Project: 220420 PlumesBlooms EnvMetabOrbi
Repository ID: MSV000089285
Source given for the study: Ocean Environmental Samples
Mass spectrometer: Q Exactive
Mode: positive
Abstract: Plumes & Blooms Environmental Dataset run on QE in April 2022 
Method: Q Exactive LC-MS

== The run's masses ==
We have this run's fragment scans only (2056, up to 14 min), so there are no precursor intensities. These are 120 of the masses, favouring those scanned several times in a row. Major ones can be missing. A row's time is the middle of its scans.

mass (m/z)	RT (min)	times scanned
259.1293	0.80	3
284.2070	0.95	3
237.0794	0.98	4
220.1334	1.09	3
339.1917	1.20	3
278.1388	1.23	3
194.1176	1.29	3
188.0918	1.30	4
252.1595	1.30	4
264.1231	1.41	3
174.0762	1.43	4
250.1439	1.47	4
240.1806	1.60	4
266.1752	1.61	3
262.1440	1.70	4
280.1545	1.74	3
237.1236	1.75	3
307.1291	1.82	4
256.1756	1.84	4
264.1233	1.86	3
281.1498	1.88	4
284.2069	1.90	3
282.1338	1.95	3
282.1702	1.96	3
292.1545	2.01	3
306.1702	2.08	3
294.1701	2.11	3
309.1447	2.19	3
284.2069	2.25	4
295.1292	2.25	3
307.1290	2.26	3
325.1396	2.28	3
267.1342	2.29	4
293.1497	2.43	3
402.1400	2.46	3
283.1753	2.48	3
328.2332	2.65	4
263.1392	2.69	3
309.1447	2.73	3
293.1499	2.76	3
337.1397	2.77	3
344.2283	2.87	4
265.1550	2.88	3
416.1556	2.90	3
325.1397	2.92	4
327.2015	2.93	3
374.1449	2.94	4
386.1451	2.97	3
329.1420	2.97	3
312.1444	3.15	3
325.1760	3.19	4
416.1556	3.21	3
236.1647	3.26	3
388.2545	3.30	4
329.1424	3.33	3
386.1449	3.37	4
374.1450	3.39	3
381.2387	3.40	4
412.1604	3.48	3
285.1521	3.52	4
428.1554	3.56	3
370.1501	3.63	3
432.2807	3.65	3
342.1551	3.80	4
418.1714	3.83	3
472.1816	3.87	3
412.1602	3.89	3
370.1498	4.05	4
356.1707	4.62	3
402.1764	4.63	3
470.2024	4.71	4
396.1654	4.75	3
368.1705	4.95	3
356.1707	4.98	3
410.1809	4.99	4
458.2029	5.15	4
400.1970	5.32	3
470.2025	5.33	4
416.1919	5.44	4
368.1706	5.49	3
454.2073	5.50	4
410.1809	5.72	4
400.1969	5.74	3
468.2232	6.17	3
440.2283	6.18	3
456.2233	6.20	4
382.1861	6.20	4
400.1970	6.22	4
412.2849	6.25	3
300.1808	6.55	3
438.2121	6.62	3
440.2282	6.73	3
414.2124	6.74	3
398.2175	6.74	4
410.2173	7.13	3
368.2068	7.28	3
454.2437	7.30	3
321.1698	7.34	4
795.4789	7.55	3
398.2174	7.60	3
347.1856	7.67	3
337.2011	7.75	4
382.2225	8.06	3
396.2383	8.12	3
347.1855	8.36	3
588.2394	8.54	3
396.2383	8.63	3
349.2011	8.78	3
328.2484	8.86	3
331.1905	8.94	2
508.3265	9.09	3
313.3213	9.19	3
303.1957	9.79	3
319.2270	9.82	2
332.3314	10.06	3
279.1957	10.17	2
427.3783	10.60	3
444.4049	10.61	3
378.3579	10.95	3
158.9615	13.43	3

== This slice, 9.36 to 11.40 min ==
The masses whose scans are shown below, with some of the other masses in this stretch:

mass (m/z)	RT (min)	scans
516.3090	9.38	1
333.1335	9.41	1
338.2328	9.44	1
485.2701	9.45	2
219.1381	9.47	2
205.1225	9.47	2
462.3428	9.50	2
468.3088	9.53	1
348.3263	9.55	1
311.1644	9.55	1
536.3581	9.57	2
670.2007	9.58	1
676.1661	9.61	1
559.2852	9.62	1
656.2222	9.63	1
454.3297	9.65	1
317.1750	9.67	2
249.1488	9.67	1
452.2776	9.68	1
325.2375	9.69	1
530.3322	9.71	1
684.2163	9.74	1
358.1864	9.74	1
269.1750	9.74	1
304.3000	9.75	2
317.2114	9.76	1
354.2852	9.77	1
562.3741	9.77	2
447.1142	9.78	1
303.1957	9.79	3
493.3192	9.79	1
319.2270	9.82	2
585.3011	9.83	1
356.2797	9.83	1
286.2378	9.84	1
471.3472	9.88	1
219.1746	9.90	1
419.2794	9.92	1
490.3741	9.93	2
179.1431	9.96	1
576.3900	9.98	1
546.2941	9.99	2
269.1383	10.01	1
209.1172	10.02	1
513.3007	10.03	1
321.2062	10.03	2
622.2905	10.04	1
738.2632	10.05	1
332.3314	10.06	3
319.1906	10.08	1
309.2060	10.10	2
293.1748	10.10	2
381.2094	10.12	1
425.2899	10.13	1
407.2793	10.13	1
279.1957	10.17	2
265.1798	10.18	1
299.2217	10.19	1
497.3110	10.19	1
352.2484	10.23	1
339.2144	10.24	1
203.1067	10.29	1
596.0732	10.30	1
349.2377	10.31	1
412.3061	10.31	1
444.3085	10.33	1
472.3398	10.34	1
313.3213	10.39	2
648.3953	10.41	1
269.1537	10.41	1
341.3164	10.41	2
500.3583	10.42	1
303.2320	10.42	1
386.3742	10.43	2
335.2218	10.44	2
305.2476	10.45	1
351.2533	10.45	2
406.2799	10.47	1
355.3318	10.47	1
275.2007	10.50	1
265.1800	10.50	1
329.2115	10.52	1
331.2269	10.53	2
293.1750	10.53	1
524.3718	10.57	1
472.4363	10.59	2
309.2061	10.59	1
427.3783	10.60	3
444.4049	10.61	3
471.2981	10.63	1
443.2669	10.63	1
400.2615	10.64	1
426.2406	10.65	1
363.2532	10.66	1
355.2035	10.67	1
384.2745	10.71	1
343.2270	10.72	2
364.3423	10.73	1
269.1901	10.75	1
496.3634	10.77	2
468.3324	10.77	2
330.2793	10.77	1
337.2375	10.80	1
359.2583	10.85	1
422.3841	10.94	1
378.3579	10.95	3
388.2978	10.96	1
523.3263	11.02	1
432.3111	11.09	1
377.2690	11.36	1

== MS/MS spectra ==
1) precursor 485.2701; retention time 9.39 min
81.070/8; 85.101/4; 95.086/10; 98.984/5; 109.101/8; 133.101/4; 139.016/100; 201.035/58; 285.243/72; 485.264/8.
Small ions: 109.101 C8H13+, 95.086 C7H11+, 81.070 C6H9+.

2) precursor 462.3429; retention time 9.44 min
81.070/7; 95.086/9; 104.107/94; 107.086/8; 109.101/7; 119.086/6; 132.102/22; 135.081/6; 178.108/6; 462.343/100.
Tentatively LDGCC 14:0, CCCCCCCCCCCCCC(=O)OCC(O)COC(OCC[N+](C)(C)C)C(=O)[O-] or a related isomer (C24H47NO7, [M+H]+). Confidence 0.63.
Ranked candidates for C24H47NO7 [M+H]+:
LDGCC 14:0, CCCCCCCCCCCCCC(=O)OCC(O)COC(OCC[N+](C)(C)C)C(=O)[O-]: 0.42
other: 0.58
Peaks:
462.343: C24H48NO7+ precursor
178.108: C7H16NO4+
135.081: C9H11O+
132.102: C6H14NO2+
119.086: C9H11+
109.101: C8H13+
107.086: C8H11+
104.107: C5H14NO+
95.086: C7H11+
81.070: C6H9+

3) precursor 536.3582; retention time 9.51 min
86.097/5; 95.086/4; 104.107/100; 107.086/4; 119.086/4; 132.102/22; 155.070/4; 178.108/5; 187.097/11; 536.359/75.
[M+H]+ of C30H49NO7; probably LDGCC 20:5, CCC=CCC=CCC=CCC=CCC=CCCCC(=O)OCC(O)COC(OCC[N+](C)(C)C)C(=O)[O-] or a near isomer. Confidence 0.76.
Ranked candidates for C30H49NO7 [M+H]+:
LDGCC 20:5, CCC=CCC=CCC=CCC=CCC=CCCCC(=O)OCC(O)COC(OCC[N+](C)(C)C)C(=O)[O-]: 0.23
other: 0.77
Peaks:
536.359: C30H50NO7+ precursor
187.097: C9H15O4+
178.108: C7H16NO4+
155.070: C8H11O3+
132.102: C6H14NO2+
107.086: C8H11+
104.107: C5H14NO+
86.097: C5H12N+

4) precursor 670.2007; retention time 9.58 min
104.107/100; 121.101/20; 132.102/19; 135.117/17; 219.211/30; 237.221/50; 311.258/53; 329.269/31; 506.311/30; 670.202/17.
Tentative formulas, best first: C26H40NO17S+ 0.88. Assuming C26H40NO17S+: fragment formulas: 311.258 C19H35O3+, 237.221 C16H29O+, 219.211 C16H27+, 135.117 C10H15+, 121.101 C9H13+.

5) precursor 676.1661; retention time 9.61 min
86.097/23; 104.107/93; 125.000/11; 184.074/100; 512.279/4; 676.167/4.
Small ions: 104.107 C5H14NO+, 86.097 C5H12N+.

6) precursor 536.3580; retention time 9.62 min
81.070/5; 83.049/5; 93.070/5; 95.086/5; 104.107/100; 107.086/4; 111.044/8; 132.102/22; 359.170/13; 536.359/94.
[M+H]+ of C30H49NO7; probably LDGCC 20:5, CCC=CCC=CCC=CCC=CCC=CCCCC(=O)OCC(O)COC(OCC[N+](C)(C)C)C(=O)[O-] or a near isomer. Confidence 0.76.
Ranked candidates for C30H49NO7 [M+H]+:
LDGCC 20:5, CCC=CCC=CCC=CCC=CCC=CCCCC(=O)OCC(O)COC(OCC[N+](C)(C)C)C(=O)[O-]: 0.23
other: 0.77
Peaks:
536.359: C30H50NO7+ precursor
132.102: C6H14NO2+
111.044: C6H7O2+
107.086: C8H11+
104.107: C5H14NO+
95.086: C7H11+
93.070: C7H9+
83.049: C5H7O+
81.070: C6H9+

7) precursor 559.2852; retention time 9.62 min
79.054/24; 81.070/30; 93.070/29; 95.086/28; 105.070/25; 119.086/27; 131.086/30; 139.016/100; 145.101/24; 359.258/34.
Best ion formula, uncertain: C28H48O7PS+. Confidence 0.85.
Peaks:
359.258: C23H35O3+
139.016: C3H8O4P+
131.086: C10H11+
119.086: C9H11+
105.070: C8H9+
95.086: C7H11+
93.070: C7H9+
81.070: C6H9+
79.054: C6H7+

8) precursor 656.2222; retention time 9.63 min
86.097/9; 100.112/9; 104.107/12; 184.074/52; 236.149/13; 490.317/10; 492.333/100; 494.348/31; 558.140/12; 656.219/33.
Small ions: 104.107 C5H14NO+, 100.112 C6H14N+, 86.097 C5H12N+.

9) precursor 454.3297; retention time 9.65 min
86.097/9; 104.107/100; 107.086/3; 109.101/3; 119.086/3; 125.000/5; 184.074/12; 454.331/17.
Probably LPC O-14:0, C22H48NO6P, as [M+H]+. Confidence 0.72.
Peaks:
454.331: C22H49NO6P+ precursor
184.074: C5H15NO4P+
125.000: C2H6O4P+
104.107: C5H14NO+
86.097: C5H12N+

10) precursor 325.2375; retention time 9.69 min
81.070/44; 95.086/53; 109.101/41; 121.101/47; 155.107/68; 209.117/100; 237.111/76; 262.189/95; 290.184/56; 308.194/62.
C19H33O4+; most likely C19H32O4 as [M+H]+. No structure assigned. Confidence 0.86.
Peaks:
209.117: C12H17O3+
155.107: C9H15O2+
121.101: C9H13+
109.101: C8H13+
95.086: C7H11+
81.070: C6H9+

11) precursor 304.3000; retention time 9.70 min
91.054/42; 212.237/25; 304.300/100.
[M]+ of C21H38N: Benzododecinium, CCCCCCCCCCCC[N+](C)(C)Cc1ccccc1, or an isomer much like it. Confidence 0.97. Class: Benzene and substituted derivatives.
Peaks:
304.300: C21H38N+ precursor
212.237: C14H30N+ (loss of C7H8)
91.054: C7H7+

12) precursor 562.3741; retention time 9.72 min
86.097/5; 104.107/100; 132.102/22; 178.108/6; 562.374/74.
Best ion formula, uncertain: C32H52NO7+. Confidence 0.85.
Peaks:
562.374: C32H52NO7+ precursor
178.108: C7H16NO4+
132.102: C6H14NO2+
104.107: C5H14NO+
86.097: C5H12N+

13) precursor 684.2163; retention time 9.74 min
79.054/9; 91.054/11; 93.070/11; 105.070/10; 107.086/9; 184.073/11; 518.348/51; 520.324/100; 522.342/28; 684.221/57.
Small ions: 107.086 C8H11+, 105.070 C8H9+, 93.070 C7H9+, 91.054 C7H7+, 79.054 C6H7+.

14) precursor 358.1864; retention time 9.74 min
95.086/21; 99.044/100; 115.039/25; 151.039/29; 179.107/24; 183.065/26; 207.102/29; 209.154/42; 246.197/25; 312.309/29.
C17H28NO7+; most likely C17H24O7 as [M+NH4]+. No structure assigned. A better scan would help confirm this. Confidence 0.85.
Peaks:
209.154: C13H21O2+
207.102: C12H15O3+
183.065: C9H11O4+
179.107: C11H15O2+
151.039: C8H7O3+
115.039: C5H7O3+
99.044: C5H7O2+
95.086: C7H11+

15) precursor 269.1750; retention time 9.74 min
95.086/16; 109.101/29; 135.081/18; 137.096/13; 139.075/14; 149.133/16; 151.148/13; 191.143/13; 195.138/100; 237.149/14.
C15H25O4+; most likely C15H24O4 as [M+H]+. No structure assigned. Confidence 0.88.
Peaks:
237.149: C14H21O3+ (loss of CH4O)
195.138: C12H19O2+ (loss of C3H6O2)
191.143: C13H19O+ (loss of C2H6O3)
151.148: C11H19+
149.133: C11H17+
139.075: C8H11O2+
137.096: C9H13O+
135.081: C9H11O+
109.101: C8H13+
95.086: C7H11+

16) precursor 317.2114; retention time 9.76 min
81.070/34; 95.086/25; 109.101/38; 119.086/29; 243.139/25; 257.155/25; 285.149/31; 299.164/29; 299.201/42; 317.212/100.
Tentatively hydroxyretinoate, CC(C=CC1=C(C)C(O)CCC1(C)C)=CC=CC(C)=CC(=O)O or a related isomer (C20H28O3, [M+H]+). Confidence 0.51.
Ranked candidates for C20H28O3 [M+H]+:
hydroxyretinoate, CC(C=CC1=C(C)C(O)CCC1(C)C)=CC=CC(C)=CC(=O)O: 0.39
18-hydroxyretinoate, CC(C=CC1=C(CO)CCCC1(C)C)=CC=CC(C)=CC(=O)O: 0.04
CC1=CCCC2(C)OC2CCC(C)=CC2OC(=O)C(C)=C2CC1: 0.04
other: 0.53
Peaks:
317.212: C20H29O3+ precursor
299.201: C20H27O2+ (loss of H2O)
257.155: C17H21O2+ (loss of C3H8O)
243.139: C16H19O2+ (loss of C4H10O)
119.086: C9H11+
109.101: C8H13+
95.086: C7H11+
81.070: C6H9+

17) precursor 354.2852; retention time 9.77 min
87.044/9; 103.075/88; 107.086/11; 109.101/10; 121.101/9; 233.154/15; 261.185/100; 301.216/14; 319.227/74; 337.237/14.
Best ion formula, uncertain: C17H40NO6+. This spectrum alone may not be enough to confirm it. Much of the strong signal is not assigned to this ion.

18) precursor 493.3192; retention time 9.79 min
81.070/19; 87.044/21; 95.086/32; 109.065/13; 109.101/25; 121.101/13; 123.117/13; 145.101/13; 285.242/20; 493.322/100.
Tentative formulas, best first: C23H43F2N4O5+ 0.84; C25H49O7S+ 0.11. Top candidate: [M+H]+ of C23H42F2N4O5. Assuming C23H43F2N4O5+: fragment formulas: 285.242 C17H33O3+, 123.117 C9H15+, 121.101 C9H13+, 109.101 C8H13+, 109.065 C7H9O+, 95.086 C7H11+, 87.044 C4H7O2+, 81.070 C6H9+.

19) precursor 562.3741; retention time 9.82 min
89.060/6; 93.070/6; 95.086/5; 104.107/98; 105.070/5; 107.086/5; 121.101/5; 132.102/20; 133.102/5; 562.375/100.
Tentatively LDGCC 22:6, CCC=CCC=CCC=CCC=CCC=CCC=CCCC(=O)OCC(O)COC(OCC[N+](C)(C)C)C(=O)[O-] or a related isomer (C32H51NO7, [M+H]+). Confidence 0.63.
Peaks:
562.375: C32H52NO7+ precursor
132.102: C6H14NO2+
121.101: C9H13+
107.086: C8H11+
105.070: C8H9+
104.107: C5H14NO+
95.086: C7H11+
93.070: C7H9+

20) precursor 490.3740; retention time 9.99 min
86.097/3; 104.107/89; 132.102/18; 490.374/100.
[M+H]+ of C26H51NO7; probably LDGCC 16:0, CCCCCCCCCCCCCCCC(=O)OCC(O)COC(OCC[N+](C)(C)C)C(=O)[O-] or a near isomer. Confidence 0.84.
Peaks:
490.374: C26H52NO7+ precursor
132.102: C6H14NO2+
104.107: C5H14NO+

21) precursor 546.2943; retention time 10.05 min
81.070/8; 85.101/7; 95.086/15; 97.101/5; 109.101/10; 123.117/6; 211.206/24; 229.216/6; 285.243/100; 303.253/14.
Tentatively the lipid SQMG 14:0 (C23H44O11S, [M+NH4]+). Confidence 0.67.
Peaks:
303.253: C17H35O4+
285.243: C17H33O3+
229.216: C14H29O2+
211.206: C14H27O+
123.117: C9H15+
109.101: C8H13+
97.101: C7H13+
95.086: C7H11+
85.101: C6H13+
81.070: C6H9+

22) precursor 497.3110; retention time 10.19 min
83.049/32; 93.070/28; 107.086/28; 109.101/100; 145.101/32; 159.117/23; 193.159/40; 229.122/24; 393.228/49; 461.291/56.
The ion is C27H45O8+. Confidence 0.98.
Peaks:
461.291: C27H41O6+ (loss of 2 H2O)
393.228: C22H33O6+
229.122: C15H17O2+
193.159: C13H21O+
159.117: C12H15+
109.101: C8H13+
107.086: C8H11+
93.070: C7H9+
83.049: C5H7O+

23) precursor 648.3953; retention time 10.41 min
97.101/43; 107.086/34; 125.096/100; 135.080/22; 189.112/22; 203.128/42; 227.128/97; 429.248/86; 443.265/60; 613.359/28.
C32H58NO12+; most likely C32H54O12 as [M+NH4]+. No structure assigned. Confidence 0.97.
Peaks:
613.359: C32H53O11+ (loss of H2O + NH3)
443.265: C23H39O8+
429.248: C22H37O8+
227.128: C12H19O4+
203.128: C10H19O4+
189.112: C9H17O4+
135.080: C9H11O+
125.096: C8H13O+
107.086: C8H11+
97.101: C7H13+

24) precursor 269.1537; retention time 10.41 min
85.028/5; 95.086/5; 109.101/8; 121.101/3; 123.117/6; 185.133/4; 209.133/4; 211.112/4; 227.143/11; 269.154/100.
The ion is C18H21O2+. Confidence 0.99.
Peaks:
269.154: C18H21O2+ precursor
227.143: C16H19O+ (loss of C2H2O)
211.112: C15H15O+ (loss of C3H6O)
209.133: C16H17+ (loss of C2H4O2)
185.133: C14H17+ (loss of C4H4O2)
123.117: C9H15+
121.101: C9H13+
109.101: C8H13+
95.086: C7H11+
85.028: C4H5O2+

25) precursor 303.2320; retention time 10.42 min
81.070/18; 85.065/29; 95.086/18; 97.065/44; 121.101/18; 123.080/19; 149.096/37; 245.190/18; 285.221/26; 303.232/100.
The ion is C20H31O2+. Confidence 1.00.
Peaks:
303.232: C20H31O2+ precursor
285.221: C20H29O+ (loss of H2O)
245.190: C17H25O+ (loss of C3H6O)
149.096: C10H13O+
123.080: C8H11O+
121.101: C9H13+
97.065: C6H9O+
95.086: C7H11+
85.065: C5H9O+
81.070: C6H9+

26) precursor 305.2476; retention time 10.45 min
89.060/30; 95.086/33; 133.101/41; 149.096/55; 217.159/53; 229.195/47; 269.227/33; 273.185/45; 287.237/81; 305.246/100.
C20H33O2+; most likely C20H32O2 as [M+H]+. No structure assigned. Confidence 1.00.
Peaks:
305.246: C20H33O2+ precursor
287.237: C20H31O+ (loss of H2O)
269.227: C20H29+ (loss of 2 H2O)
229.195: C17H25+ (loss of C3H8O2)
217.159: C15H21O+ (loss of C5H12O)
149.096: C10H13O+
95.086: C7H11+

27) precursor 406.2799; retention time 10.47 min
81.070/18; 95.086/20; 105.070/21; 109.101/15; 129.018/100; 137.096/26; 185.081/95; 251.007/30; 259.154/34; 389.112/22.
C20H40NO7+; most likely C20H36O7 as [M+NH4]+. No structure assigned. Confidence 0.96.
Peaks:
259.154: C13H23O5+
185.081: C9H13O4+
137.096: C9H13O+
129.018: C5H5O4+
109.101: C8H13+
105.070: C8H9+
95.086: C7H11+
81.070: C6H9+

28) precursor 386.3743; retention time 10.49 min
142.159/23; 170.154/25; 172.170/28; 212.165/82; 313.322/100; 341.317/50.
Best ion formula, uncertain: C22H48N3O2+. Confidence 0.85.
Peaks:
341.317: C20H41N2O2+ (loss of C2H7N)
313.322: C19H41N2O+ (loss of C3H7NO)
212.165: C12H22NO2+
172.170: C10H22NO+
170.154: C10H20NO+
142.159: C9H20N+

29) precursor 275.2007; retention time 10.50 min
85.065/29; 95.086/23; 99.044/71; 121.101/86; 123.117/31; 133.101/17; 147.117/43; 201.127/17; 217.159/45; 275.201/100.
The ion is C18H27O2+. Confidence 1.00.
Peaks:
275.201: C18H27O2+ precursor
217.159: C15H21O+ (loss of C3H6O)
201.127: C14H17O+ (loss of C4H10O)
147.117: C11H15+
123.117: C9H15+
121.101: C9H13+
99.044: C5H7O2+
95.086: C7H11+
85.065: C5H9O+

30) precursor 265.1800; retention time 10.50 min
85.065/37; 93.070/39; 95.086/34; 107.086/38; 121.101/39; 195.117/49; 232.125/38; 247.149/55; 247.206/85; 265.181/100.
The ion is C16H25O3+. Confidence 0.95.
Peaks:
265.181: C16H25O3+ precursor
195.117: C15H15+
121.101: C9H13+
107.086: C8H11+
95.086: C7H11+
93.070: C7H9+
85.065: C5H9O+

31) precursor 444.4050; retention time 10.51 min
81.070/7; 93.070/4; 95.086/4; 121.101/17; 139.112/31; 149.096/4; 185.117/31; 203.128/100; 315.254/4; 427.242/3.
C26H54NO4+; most likely C26H50O4 as [M+NH4]+. No structure assigned. Confidence 0.97.
Ranked candidates for C26H50O4 [M+NH4]+:
Dioctyl sebacate, CCCCCCCCOC(=O)CCCCCCCCC(=O)OCCCCCCCC: 0.27
dioctan-3-yl decanedioate, CCCCCC(CC)OC(=O)CCCCCCCCC(=O)OC(CC)CCCCC: 0.06
10-O-octan-3-yl 1-O-octyl decanedioate, CCCCCCCCOC(=O)CCCCCCCCC(=O)OC(CC)CCCCC: 0.05
bis (2ethylhexyl) sebacate, CCCCC(CC)COC(=O)CCCCCCCCC(=O)OCC(CC)CCCC: 0.05
dioctan-2-yl decanedioate, CCCCCCC(C)OC(=O)CCCCCCCCC(=O)OC(C)CCCCCC: 0.04
other: 0.53
Peaks:
203.128: C10H19O4+
185.117: C10H17O3+
139.112: C9H15O+
121.101: C9H13+
93.070: C7H9+
81.070: C6H9+

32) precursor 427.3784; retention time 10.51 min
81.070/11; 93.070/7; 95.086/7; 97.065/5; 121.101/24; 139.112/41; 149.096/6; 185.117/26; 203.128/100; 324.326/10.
Elutes with scan 31, and together they fit one molecule, C26H50O4, as [M+NH4]+ there and [M+H]+ here. So this ion is probably C26H51O4+.
Ranked candidates for C26H50O4 [M+H]+:
bis (2ethylhexyl) sebacate, CCCCC(CC)COC(=O)CCCCCCCCC(=O)OCC(CC)CCCC: 0.23
Dioctyl sebacate, CCCCCCCCOC(=O)CCCCCCCCC(=O)OCCCCCCCC: 0.09
10-O-(2-ethylhexyl) 1-O-octyl decanedioate, CCCCCCCCOC(=O)CCCCCCCCC(=O)OCC(CC)CCCC: 0.05
bis(6-methylheptyl) decanedioate, CC(C)CCCCCOC(=O)CCCCCCCCC(=O)OCCCCCC(C)C: 0.04
other: 0.59
Peaks:
203.128: C10H19O4+
185.117: C10H17O3+
149.096: C10H13O+
139.112: C9H15O+
121.101: C9H13+
97.065: C6H9O+
95.086: C7H11+
93.070: C7H9+
81.070: C6H9+

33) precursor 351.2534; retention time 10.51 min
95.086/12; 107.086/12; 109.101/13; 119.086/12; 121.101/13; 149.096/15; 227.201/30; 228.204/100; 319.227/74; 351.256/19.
C21H35O4+; most likely C21H34O4 as [M+H]+. No structure assigned. Confidence 0.87.
Peaks:
351.256: C21H35O4+ precursor
319.227: C20H31O3+ (loss of CH4O)
227.201: C14H27O2+
149.096: C10H13O+
121.101: C9H13+
119.086: C9H11+
109.101: C8H13+
107.086: C8H11+
95.086: C7H11+

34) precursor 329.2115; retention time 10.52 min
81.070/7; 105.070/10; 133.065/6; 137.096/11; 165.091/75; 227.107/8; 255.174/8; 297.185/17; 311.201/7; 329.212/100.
The ion is C21H29O3+. Confidence 1.00.
Peaks:
329.212: C21H29O3+ precursor
311.201: C21H27O2+ (loss of H2O)
297.185: C20H25O2+ (loss of CH4O)
255.174: C18H23O+ (loss of C3H6O2)
227.107: C15H15O2+
165.091: C10H13O2+
137.096: C9H13O+
133.065: C9H9O+
105.070: C8H9+
81.070: C6H9+

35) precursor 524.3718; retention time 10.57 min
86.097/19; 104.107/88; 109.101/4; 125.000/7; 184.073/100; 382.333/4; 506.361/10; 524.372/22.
Level 3: LPC 18:0 | C26H54NO7P | [M+H]+.
Peaks:
524.372: C26H55NO7P+ precursor
506.361: C26H53NO6P+ (loss of H2O)
184.073: C5H15NO4P+
125.000: C2H6O4P+
104.107: C5H14NO+
86.097: C5H12N+

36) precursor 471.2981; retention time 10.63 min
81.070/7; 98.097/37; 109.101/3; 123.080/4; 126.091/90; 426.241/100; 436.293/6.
Formula C23H39FN4O5 ([M+H]+), rings plus double bonds: 6. No structure assigned.
Peaks:
426.241: C21H33FN3O5+ (loss of C2H7N)
126.091: C7H12NO+
98.097: C6H12N+
81.070: C6H9+

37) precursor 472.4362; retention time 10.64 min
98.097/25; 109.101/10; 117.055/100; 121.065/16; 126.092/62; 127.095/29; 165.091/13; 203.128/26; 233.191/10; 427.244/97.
Small ions: 165.091 C10H13O2+, 126.092 C7H12NO+, 121.065 C8H9O+, 117.055 C5H9O3+, 109.101 C8H13+, 98.097 C6H12N+.

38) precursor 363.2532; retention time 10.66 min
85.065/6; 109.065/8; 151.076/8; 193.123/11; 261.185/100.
The ion is C22H35O4+. Confidence 1.00.
Peaks:
261.185: C17H25O2+
193.123: C12H17O2+
151.076: C9H11O2+
109.065: C7H9O+
85.065: C5H9O+

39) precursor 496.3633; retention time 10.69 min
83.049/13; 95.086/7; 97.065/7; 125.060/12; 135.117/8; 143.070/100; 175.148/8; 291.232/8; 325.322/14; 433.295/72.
C28H50NO6+; most likely C28H46O6 as [M+NH4]+. No structure assigned. Confidence 0.97.
Peaks:
433.295: C26H41O5+
291.232: C19H31O2+
175.148: C13H19+
143.070: C7H11O3+
135.117: C10H15+
125.060: C7H9O2+
97.065: C6H9O+
95.086: C7H11+
83.049: C5H7O+

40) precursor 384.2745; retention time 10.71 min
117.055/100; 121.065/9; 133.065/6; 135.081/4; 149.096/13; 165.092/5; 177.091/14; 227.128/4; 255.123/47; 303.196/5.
The ion is C21H38NO5+. Confidence 1.00.
Peaks:
303.196: C19H27O3+
255.123: C13H19O5+
177.091: C11H13O2+
165.092: C10H13O2+
149.096: C10H13O+
135.081: C9H11O+
133.065: C9H9O+
121.065: C8H9O+
117.055: C5H9O3+

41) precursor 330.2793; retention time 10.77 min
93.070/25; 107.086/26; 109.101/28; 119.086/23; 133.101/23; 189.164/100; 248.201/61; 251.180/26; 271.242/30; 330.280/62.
The ion is C22H36NO+. Confidence 0.99.
Peaks:
330.280: C22H36NO+ precursor
271.242: C20H31+ (loss of C2H5NO)
248.201: C16H26NO+ (loss of C6H10)
189.164: C14H21+
119.086: C9H11+
109.101: C8H13+
107.086: C8H11+
93.070: C7H9+

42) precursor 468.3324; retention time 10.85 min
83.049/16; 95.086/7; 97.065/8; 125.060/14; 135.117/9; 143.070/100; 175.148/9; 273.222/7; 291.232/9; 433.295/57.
The ion is C26H46NO6+. Confidence 0.99.
Peaks:
433.295: C26H41O5+ (loss of H2O + NH3)
291.232: C19H31O2+
273.222: C19H29O+
175.148: C13H19+
143.070: C7H11O3+
135.117: C10H15+
125.060: C7H9O2+
97.065: C6H9O+
95.086: C7H11+
83.049: C5H7O+

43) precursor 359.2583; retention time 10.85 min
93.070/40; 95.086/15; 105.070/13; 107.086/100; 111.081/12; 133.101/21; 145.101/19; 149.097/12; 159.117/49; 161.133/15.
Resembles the [M+H-H2O]+ spectrum of Iloprost (CC#CCC(C)C(O)C=CC1C(O)CC2CC(=CCCCC(=O)O)CC21, m/z 343.2268); the precursor differs by +CH4. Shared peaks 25, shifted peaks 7. Ion formula C23H35O3+. The link is tentative.
Peaks:
161.133: C12H17+
159.117: C12H15+
149.097: C10H13O+
107.086: C8H11+
105.070: C8H9+
95.086: C7H11+
93.070: C7H9+

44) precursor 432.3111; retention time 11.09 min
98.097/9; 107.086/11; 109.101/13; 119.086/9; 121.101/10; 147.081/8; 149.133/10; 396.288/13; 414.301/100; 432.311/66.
The ion is C26H42NO4+. Confidence 1.00.
Peaks:
432.311: C26H42NO4+ precursor
414.301: C26H40NO3+ (loss of H2O)
149.133: C11H17+
147.081: C10H11O+
121.101: C9H13+
119.086: C9H11+
109.101: C8H13+
107.086: C8H11+
98.097: C6H12N+

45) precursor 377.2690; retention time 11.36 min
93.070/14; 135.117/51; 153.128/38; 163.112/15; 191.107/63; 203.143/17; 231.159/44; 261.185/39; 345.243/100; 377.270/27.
C23H37O4+; most likely C23H36O4 as [M+H]+. No structure assigned. Confidence 0.94.
Peaks:
377.270: C23H37O4+ precursor
345.243: C22H33O3+ (loss of CH4O)
261.185: C17H25O2+
231.159: C12H23O4+
203.143: C14H19O+
191.107: C12H15O2+
163.112: C11H15O+
153.128: C10H17O+
135.117: C10H15+
93.070: C7H9+

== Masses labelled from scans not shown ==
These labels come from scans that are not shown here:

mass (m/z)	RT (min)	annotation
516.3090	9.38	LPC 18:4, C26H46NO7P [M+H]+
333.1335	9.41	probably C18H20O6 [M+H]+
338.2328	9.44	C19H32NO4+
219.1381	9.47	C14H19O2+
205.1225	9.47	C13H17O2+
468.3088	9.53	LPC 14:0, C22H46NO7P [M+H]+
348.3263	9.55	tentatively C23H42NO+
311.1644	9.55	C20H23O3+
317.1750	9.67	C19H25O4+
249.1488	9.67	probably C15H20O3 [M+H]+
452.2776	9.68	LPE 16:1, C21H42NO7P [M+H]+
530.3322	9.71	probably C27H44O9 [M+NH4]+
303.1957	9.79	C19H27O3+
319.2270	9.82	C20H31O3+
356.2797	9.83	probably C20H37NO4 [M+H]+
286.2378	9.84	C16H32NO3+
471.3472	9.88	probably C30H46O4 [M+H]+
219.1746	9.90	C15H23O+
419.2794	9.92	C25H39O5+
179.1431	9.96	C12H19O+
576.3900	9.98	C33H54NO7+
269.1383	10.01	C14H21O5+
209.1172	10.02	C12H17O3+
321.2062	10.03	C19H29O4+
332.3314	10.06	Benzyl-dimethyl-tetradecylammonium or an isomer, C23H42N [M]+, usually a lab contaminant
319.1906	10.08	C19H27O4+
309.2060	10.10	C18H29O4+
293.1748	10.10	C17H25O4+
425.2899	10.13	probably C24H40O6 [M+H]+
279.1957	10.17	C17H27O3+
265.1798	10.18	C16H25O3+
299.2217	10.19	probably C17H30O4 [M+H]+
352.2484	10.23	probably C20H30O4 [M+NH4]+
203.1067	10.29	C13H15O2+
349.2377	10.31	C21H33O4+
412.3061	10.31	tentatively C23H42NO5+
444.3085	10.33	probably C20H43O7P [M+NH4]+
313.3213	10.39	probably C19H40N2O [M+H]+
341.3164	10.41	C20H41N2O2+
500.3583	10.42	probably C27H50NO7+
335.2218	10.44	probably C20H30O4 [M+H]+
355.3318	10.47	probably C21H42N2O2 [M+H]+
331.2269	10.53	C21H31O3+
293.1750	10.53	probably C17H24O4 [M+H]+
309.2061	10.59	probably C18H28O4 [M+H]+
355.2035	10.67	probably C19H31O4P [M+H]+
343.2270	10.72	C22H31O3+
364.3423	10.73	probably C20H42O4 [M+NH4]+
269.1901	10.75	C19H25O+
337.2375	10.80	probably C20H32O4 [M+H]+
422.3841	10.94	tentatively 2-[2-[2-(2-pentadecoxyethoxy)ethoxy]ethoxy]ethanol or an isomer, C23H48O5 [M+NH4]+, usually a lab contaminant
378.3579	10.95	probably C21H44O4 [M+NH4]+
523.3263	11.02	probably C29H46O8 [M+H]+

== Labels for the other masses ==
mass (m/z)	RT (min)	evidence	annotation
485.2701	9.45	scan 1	no label
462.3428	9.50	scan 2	tentatively LDGCC 14:0 or an isomer, C24H47NO7 [M+H]+
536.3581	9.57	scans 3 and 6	likely LDGCC 20:5 or an isomer, C30H49NO7 [M+H]+
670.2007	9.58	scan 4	no label
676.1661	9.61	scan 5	no label
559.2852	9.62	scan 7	tentatively C28H48O7PS+
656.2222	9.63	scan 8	no label
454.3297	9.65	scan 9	likely LPC O-14:0, C22H48NO6P [M+H]+
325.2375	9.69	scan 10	probably C19H32O4 [M+H]+
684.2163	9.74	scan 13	no label
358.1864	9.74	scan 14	probably C17H24O7 [M+NH4]+
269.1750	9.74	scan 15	probably C15H24O4 [M+H]+
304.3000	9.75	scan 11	Benzododecinium or an isomer, C21H38N [M]+, usually a lab contaminant
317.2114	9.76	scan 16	tentatively hydroxyretinoate or an isomer, C20H28O3 [M+H]+
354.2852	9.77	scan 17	tentatively C17H40NO6+ (the spectrum may be mixed)
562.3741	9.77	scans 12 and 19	tentatively LDGCC 22:6 or an isomer, C32H51NO7 [M+H]+
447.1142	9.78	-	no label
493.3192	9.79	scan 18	no label
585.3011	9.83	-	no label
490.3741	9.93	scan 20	likely LDGCC 16:0 or an isomer, C26H51NO7 [M+H]+
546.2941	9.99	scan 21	tentatively SQMG 14:0, C23H44O11S [M+NH4]+
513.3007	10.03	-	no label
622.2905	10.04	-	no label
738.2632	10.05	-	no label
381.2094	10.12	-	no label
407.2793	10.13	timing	probably [M+H-H2O]+ of the molecule that gives 425.2899 (C24H40O6)
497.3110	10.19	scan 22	C27H45O8+
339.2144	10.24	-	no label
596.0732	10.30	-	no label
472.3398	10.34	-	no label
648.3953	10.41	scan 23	probably C32H54O12 [M+NH4]+
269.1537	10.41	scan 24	C18H21O2+
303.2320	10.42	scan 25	C20H31O2+
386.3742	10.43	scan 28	tentatively C22H48N3O2+
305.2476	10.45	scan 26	probably C20H32O2 [M+H]+
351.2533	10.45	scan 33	probably C21H34O4 [M+H]+
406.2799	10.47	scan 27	probably C20H36O7 [M+NH4]+
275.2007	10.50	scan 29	C18H27O2+
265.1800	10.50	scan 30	C16H25O3+
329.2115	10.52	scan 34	C21H29O3+
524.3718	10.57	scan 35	LPC 18:0, C26H54NO7P [M+H]+
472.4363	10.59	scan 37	no label
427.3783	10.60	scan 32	probably C26H50O4 [M+H]+
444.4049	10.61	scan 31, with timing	probably [M+NH4]+ of the molecule that gives 427.3783 (C26H50O4)
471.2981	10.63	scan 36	probably C23H39FN4O5 [M+H]+
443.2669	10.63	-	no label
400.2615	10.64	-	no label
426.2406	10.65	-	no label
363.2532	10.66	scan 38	C22H35O4+
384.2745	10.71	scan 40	C21H38NO5+
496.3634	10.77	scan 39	probably C28H46O6 [M+NH4]+
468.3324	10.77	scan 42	C26H46NO6+
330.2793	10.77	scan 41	C22H36NO+
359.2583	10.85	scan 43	C23H35O3+
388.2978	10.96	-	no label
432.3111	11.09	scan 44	C26H42NO4+
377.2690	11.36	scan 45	probably C23H36O4 [M+H]+

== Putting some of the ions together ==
- At 10.13 min, 2 masses probably come from one molecule, C24H40O6: 425.2899 [M+H]+ and 407.2793 [M+H-H2O]+.
- At 10.60 min, 2 masses probably come from one molecule, C26H50O4: 427.3783 [M+H]+ and 444.4049 [M+NH4]+.